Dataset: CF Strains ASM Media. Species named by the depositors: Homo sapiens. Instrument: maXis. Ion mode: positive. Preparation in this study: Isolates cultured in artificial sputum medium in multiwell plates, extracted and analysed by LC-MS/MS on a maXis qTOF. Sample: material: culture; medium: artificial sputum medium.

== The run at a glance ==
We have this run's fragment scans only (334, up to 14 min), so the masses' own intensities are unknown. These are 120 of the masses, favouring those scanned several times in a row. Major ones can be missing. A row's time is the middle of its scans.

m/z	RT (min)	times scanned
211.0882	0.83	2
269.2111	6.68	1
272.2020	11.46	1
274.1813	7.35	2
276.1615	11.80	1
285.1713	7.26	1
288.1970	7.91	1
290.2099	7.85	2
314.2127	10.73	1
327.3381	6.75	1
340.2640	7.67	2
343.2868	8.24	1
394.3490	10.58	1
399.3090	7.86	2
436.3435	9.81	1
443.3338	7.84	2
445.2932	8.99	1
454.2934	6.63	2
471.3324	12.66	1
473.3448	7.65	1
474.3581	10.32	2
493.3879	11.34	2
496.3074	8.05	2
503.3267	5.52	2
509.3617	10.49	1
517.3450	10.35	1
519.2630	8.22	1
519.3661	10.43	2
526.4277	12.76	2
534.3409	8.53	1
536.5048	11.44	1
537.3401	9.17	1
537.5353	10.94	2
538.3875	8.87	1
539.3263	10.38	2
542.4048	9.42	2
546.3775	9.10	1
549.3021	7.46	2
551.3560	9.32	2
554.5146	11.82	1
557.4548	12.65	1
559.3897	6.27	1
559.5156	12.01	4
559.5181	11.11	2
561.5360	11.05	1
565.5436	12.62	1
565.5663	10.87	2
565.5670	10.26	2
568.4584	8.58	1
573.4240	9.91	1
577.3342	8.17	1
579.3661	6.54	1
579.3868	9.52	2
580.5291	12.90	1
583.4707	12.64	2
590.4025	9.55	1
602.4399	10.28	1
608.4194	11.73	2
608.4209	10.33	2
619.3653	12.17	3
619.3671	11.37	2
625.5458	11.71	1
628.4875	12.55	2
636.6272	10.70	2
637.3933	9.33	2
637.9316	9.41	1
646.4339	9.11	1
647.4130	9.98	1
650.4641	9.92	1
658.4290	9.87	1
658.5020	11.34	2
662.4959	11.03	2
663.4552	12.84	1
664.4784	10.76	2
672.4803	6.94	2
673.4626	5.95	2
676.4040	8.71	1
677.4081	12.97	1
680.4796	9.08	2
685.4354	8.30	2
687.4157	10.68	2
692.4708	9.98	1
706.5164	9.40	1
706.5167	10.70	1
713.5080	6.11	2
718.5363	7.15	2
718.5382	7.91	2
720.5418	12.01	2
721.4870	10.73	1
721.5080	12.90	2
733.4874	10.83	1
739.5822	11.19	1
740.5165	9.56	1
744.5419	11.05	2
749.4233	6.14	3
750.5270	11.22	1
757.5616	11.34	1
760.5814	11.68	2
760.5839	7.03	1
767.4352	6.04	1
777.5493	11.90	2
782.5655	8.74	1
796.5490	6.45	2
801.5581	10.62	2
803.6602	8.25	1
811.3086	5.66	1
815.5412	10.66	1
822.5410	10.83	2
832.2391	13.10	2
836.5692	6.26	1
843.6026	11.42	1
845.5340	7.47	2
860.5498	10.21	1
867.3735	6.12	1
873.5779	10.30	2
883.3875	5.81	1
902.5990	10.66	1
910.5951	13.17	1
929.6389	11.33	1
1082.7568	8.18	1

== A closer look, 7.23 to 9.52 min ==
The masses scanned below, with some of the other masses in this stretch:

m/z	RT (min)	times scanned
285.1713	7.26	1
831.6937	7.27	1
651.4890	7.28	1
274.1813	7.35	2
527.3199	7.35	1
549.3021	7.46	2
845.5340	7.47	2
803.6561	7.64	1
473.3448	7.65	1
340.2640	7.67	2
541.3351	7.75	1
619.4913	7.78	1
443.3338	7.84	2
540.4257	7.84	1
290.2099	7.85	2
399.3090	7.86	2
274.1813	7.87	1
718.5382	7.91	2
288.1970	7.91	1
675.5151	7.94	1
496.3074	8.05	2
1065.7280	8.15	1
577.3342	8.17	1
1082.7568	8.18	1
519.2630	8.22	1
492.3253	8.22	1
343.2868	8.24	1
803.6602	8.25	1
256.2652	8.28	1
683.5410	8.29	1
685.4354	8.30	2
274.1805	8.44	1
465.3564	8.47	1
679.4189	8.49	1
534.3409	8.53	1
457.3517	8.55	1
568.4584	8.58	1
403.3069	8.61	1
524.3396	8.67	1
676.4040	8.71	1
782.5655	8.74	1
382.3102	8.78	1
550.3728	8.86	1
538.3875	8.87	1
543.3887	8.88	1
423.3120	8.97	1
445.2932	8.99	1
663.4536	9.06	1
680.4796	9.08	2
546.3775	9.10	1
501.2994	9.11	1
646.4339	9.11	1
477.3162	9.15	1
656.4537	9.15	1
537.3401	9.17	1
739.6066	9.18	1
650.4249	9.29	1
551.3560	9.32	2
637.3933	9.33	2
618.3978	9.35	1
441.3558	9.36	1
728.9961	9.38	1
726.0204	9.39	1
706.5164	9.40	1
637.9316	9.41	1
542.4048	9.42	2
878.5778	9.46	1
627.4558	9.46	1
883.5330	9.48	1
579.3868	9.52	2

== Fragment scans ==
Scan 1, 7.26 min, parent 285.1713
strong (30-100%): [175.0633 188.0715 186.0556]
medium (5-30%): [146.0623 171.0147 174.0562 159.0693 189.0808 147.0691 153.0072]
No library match. Formula: undetermined.

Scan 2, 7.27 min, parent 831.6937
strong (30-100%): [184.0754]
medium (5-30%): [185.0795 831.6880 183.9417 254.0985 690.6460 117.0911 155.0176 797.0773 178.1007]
A weak lead: SM 42:0;O4, C47H97N2O8P, [M+H-H2O]+.

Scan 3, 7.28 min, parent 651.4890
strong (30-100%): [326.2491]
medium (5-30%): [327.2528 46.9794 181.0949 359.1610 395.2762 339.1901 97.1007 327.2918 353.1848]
The ion is C44H63N2O2+. A better scan would help confirm this.
Assigned peaks:
  97.1007 C7H13+
  326.2491 C22H32NO+
  395.2762 C30H35+

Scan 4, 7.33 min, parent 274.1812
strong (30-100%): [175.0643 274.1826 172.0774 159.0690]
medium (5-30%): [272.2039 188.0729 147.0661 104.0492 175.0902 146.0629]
Ion C17H24NO2+, likely [M+H]+ of C17H23NO2; structure open. Much of the strong signal is not assigned to this ion.

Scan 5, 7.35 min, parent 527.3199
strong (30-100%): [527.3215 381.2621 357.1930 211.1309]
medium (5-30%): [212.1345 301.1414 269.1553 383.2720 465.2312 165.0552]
Tentatively Rha-C10-C10, CCCCCCCC(CC(=O)O)OC(=O)CC(CCCCCCC)OC1OC(C)C(O)C(O)C1O or a related isomer (C26H48O9, [M+Na]+).

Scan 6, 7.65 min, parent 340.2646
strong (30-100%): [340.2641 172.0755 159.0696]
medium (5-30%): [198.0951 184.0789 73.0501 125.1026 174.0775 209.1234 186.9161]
Tentative composition C23H34NO+.

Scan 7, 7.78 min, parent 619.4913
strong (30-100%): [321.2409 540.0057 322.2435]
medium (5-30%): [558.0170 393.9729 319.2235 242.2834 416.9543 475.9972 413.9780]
Tentative composition C36H68NaO6+. A better scan would help confirm this.

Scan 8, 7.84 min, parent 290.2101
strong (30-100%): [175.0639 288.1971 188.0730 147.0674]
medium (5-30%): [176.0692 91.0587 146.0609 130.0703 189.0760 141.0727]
Tentative composition C18H28NO2+.

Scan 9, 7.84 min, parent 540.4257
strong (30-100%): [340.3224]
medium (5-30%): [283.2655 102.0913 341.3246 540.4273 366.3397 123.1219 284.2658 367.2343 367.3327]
Ion C31H58NO6+, likely [M+H]+ of C31H57NO6; structure open. Class: Fatty Acyls.
Assigned peaks:
  102.0913 C5H12NO+
  283.2655 C18H35O2+
  340.3224 C21H42NO2+
  366.3397 C23H44NO2+
  540.4273 C31H58NO6+ (precursor)
Possible structures for C31H57NO6 [M+H]+ (probability):
  CCCCCCCCCCCCCCCC(=O)OCCN1C(C)(C)CC(OC(=O)CCC(=O)O)CC1(C)C (in silico) 0.23
  something else 0.77

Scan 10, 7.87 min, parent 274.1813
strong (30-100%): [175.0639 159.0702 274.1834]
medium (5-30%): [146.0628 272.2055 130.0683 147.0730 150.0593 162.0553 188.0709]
Ion C17H24NO2+, likely [M+H]+ of C17H23NO2; structure open.

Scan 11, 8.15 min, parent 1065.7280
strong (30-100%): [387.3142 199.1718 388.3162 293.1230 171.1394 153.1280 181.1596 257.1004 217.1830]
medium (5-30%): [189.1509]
Ion C56H105O18+, likely [2M+H]+ of C28H52O9; structure open. This ion alone may not settle the call.
Assigned peaks:
  153.1280 C10H17O+
  171.1394 C10H19O2+
  181.1596 C12H21O+
  257.1004 C12H17O6+
  293.1230 C12H21O8+

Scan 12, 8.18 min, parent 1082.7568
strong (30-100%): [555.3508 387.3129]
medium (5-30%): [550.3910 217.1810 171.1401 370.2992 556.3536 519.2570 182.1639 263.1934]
The ion is C56H108NO18+. This ion alone may not settle the call. Much of the strong signal is not assigned to this ion.

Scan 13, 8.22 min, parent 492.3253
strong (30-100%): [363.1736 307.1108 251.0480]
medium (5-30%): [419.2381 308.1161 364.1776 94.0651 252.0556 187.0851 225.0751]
Tentative composition C30H42N3O3+. A better scan would help confirm this.

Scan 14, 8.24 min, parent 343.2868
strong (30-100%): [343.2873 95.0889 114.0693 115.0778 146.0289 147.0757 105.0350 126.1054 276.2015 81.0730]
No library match. Formula: undetermined.

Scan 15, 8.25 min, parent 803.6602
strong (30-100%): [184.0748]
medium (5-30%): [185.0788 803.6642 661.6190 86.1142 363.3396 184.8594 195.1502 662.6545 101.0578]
Tentative composition C45H92N2O7P+. A better scan would help confirm this.

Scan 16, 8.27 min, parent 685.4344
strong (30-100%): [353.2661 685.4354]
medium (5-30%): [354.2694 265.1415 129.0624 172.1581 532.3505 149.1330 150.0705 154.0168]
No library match. Formula: undetermined. Small ions: 149.1330 C11H17+.

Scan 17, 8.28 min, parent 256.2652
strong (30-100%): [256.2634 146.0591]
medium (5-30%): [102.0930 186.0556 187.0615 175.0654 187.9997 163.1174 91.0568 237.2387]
Tentative composition C16H34NO+. A better scan would help confirm this. Much of the strong signal is not assigned to this ion.

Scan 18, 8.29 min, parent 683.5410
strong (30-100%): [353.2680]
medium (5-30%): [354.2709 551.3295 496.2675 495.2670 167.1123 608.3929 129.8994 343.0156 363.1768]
Tentative composition C38H76NaO8+. A better scan would help confirm this.

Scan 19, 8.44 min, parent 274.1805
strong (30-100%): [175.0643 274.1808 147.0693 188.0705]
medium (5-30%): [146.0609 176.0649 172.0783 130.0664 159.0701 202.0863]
Ion C17H24NO2+, likely [M+H]+ of C17H23NO2; structure open.

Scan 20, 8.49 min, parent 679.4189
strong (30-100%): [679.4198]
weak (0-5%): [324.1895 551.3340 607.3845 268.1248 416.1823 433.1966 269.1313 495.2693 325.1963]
Tentative composition C39H60NaO8+. This ion alone may not settle the call.
Assigned peaks:
  433.1966 C25H30NaO5+
  495.2693 C28H40NaO6+
  679.4198 C39H60NaO8+ (precursor)

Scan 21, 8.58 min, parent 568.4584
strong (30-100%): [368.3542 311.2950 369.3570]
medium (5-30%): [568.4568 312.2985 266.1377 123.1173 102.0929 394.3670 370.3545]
Ion C33H62NO6+, likely [M+H]+ of C33H61NO6; structure open.
Assigned peaks:
  123.1173 C9H15+
  266.1377 C14H20NO4+
  311.2950 C20H39O2+
  368.3542 C23H46NO2+
  394.3670 C25H48NO2+
  568.4568 C33H62NO6+ (precursor)
Possible structures for C33H61NO6 [M+H]+ (probability):
  CCCCCCCCCCCCCCCCCC(=O)OCCN1C(C)(C)CC(OC(=O)CCC(=O)O)CC1(C)C (in silico) 0.22
  something else 0.78

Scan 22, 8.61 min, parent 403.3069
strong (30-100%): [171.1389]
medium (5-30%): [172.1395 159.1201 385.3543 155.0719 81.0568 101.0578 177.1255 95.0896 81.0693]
[M+H]+ of C22H42O6; best candidate, uncertain: Triethylene glycol bis(2-ethylhexanoate), CCCCC(CC)C(=O)OCCOCCOCCOC(=O)C(CC)CCCC. Much of the strong signal is not assigned to this ion.

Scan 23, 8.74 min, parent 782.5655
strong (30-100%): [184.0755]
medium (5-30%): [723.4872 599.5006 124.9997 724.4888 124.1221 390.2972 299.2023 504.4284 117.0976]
Tentative composition C44H81NO8P+.
Assigned peaks:
  124.9997 C2H6O4P+
  184.0755 C12H10NO+
  299.2023 C20H27O2+
  599.5006 C39H67O4+
  724.4888 C40H71NO8P+

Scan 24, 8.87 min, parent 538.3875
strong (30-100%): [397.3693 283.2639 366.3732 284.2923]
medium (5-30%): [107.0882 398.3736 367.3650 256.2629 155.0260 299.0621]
Tentative composition C27H57NO7P+.

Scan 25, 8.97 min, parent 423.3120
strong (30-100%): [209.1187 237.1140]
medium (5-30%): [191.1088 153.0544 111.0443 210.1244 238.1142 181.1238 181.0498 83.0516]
Tentative composition C25H43O5+.
Assigned peaks:
  111.0443 C6H7O2+
  153.0544 C8H9O3+
  181.0498 C9H9O4+
  181.1238 C11H17O2+
  209.1187 C12H17O3+
  237.1140 C13H17O4+

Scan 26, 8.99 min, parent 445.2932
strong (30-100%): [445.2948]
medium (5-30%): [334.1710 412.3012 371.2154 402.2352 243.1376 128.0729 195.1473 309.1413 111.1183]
Tentative composition C25H42NaO5+. This ion alone may not settle the call.

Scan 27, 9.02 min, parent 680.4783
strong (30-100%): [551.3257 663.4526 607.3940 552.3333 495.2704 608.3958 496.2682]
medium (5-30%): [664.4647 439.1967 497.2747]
Likely Tris(2,4-di-tert-butylphenyl)phosphate, CC(C)(C)c1ccc(OP(=O)(Oc2ccc(C(C)(C)C)cc2C(C)(C)C)Oc2ccc(C(C)(C)C)cc2C(C)(C)C)c(C(C)(C)C)c1 (C42H63O4P, [M+NH4]+).
Assigned peaks:
  551.3257 C34H48O4P+
  607.3940 C38H56O4P+
  663.4526 C42H64O4P+
Possible structures for C42H63O4P [M+NH4]+ (probability):
  Tris(2,4-di-tert-butylphenyl)phosphate, CC(C)(C)c1ccc(OP(=O)(Oc2ccc(C(C)(C)C)cc2C(C)(C)C)Oc2ccc(C(C)(C)C)cc2C(C)(C)C)c(C(C)(C)C)c1 0.80
  something else 0.20

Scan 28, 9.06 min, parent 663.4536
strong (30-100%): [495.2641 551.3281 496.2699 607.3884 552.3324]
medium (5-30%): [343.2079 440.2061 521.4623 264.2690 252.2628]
Comes out with scan 27, and together they fit one molecule, C42H63O4P, as [M+NH4]+ there and [M+H]+ here. [M+H]+ of C42H63O4P; best candidate, uncertain: Tris(2,4-di-tert-butylphenyl)phosphate, CC(C)(C)c1ccc(OP(=O)(Oc2ccc(C(C)(C)C)cc2C(C)(C)C)Oc2ccc(C(C)(C)C)cc2C(C)(C)C)c(C(C)(C)C)c1.
Assigned peaks:
  343.2079 C25H27O+
  495.2641 C30H40O4P+
  551.3281 C34H48O4P+
  607.3884 C38H56O4P+
Possible structures for C42H63O4P [M+H]+ (probability):
  Tris(2,4-di-tert-butylphenyl)phosphate, CC(C)(C)c1ccc(OP(=O)(Oc2ccc(C(C)(C)C)cc2C(C)(C)C)Oc2ccc(C(C)(C)C)cc2C(C)(C)C)c(C(C)(C)C)c1 0.54
  tris(2,6-ditert-butylphenyl) phosphate, CC(C)(C)c1cccc(C(C)(C)C)c1OP(=O)(Oc1c(C(C)(C)C)cccc1C(C)(C)C)Oc1c(C(C)(C)C)cccc1C(C)(C)C 0.09
  tris(2,5-ditert-butylphenyl) phosphate, CC(C)(C)c1ccc(C(C)(C)C)c(OP(=O)(Oc2cc(C(C)(C)C)ccc2C(C)(C)C)Oc2cc(C(C)(C)C)ccc2C(C)(C)C)c1 0.04
  tris(2,3-ditert-butylphenyl) phosphate, CC(C)(C)c1cccc(OP(=O)(Oc2cccc(C(C)(C)C)c2C(C)(C)C)Oc2cccc(C(C)(C)C)c2C(C)(C)C)c1C(C)(C)C 0.03
  something else 0.30

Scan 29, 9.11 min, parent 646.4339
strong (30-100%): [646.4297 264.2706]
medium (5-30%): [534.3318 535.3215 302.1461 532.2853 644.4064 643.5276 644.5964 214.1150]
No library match. Formula: undetermined.

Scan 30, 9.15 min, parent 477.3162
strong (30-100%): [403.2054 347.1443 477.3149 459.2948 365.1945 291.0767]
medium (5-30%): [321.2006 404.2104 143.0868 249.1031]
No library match. Formula: undetermined. Small ions: 143.0868 C11H11+.

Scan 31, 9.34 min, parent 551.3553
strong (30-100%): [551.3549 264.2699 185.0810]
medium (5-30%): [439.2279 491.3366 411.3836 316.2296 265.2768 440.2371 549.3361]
Tentative composition C29H52NaO8+. A better scan would help confirm this.

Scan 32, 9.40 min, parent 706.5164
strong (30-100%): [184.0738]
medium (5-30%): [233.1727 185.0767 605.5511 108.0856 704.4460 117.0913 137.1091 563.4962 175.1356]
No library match. Formula: undetermined.

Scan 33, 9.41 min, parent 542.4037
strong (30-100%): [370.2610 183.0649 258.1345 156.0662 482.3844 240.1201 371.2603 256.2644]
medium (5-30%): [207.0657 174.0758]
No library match. Formula: undetermined. Losses from the precursor: C2H4O2 to 482.3844.

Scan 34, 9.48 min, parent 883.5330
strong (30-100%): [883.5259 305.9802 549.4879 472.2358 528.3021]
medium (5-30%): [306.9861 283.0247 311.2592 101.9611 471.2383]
Tentative composition C45H81NaO13P+. The call may need more than this one scan.
Assigned peaks:
  311.2592 C19H35O3+
  883.5259 C45H81NaO13P+ (precursor)

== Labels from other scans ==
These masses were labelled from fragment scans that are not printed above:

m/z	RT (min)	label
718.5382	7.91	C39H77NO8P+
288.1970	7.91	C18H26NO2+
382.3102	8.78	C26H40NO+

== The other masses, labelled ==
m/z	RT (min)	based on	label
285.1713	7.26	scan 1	unassigned
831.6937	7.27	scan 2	tentatively SM 42:0;O4, C47H97N2O8P [M+H-H2O]+
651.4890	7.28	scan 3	probably C44H63N2O2+
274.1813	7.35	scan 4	probably C17H23NO2 [M+H]+ (the spectrum may be mixed)
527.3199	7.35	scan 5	tentatively Rha-C10-C10 or an isomer, C26H48O9 [M+Na]+
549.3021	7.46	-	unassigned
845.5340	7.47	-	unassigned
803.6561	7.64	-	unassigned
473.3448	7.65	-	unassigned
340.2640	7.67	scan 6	tentatively C23H34NO+
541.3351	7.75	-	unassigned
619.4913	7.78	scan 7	tentatively C36H68NaO6+
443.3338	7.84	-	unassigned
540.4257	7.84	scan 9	probably C31H57NO6 [M+H]+
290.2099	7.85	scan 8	tentatively C18H28NO2+
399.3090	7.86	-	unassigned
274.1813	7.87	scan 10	probably C17H23NO2 [M+H]+
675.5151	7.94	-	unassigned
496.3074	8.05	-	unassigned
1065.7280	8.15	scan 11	probably C28H52O9 [2M+H]+
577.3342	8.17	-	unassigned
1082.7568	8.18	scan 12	probably C56H108NO18+ (the spectrum may be mixed)
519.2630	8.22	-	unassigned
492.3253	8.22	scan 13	tentatively C30H42N3O3+
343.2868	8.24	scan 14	unassigned
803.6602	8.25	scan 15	tentatively C45H92N2O7P+
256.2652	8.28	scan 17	tentatively C16H34NO+ (the spectrum may be mixed)
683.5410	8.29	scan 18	tentatively C38H76NaO8+
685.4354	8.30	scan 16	unassigned
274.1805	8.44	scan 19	probably C17H23NO2 [M+H]+
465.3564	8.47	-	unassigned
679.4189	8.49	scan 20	tentatively C39H60NaO8+
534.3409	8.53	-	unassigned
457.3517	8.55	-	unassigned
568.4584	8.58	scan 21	probably C33H61NO6 [M+H]+
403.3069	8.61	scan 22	tentatively Triethylene glycol bis(2-ethylhexanoate), C22H42O6 [M+H]+ (the spectrum may be mixed), usually a lab contaminant
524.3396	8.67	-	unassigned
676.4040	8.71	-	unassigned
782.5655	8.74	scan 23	tentatively C44H81NO8P+
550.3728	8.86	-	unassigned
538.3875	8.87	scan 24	tentatively C27H57NO7P+
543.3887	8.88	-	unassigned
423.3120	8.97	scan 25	tentatively C25H43O5+
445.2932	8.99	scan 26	tentatively C25H42NaO5+
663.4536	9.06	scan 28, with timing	probably [M+H]+ of the molecule that gives 680.4796 (likely Tris(2,4-di-tert-butylphenyl)phosphate), usually a lab contaminant
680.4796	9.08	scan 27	likely Tris(2,4-di-tert-butylphenyl)phosphate, C42H63O4P [M+NH4]+, usually a lab contaminant
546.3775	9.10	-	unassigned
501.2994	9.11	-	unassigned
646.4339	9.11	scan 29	unassigned
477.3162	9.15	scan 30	unassigned
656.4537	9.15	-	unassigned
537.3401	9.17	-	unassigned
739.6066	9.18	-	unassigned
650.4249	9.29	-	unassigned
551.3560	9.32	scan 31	tentatively C29H52NaO8+
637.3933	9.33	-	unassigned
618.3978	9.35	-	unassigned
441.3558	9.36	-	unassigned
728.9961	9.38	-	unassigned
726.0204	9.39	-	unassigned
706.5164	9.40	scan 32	unassigned
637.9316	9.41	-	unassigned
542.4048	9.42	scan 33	unassigned
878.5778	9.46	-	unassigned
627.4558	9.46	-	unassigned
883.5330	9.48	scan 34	tentatively C45H81NaO13P+
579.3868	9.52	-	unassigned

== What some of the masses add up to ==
- At 9.08 min, 2 masses probably come from one molecule, likely Tris(2,4-di-tert-butylphenyl)phosphate (C42H63O4P), usually a lab contaminant: 680.4796 [M+NH4]+ and 663.4536 [M+H]+.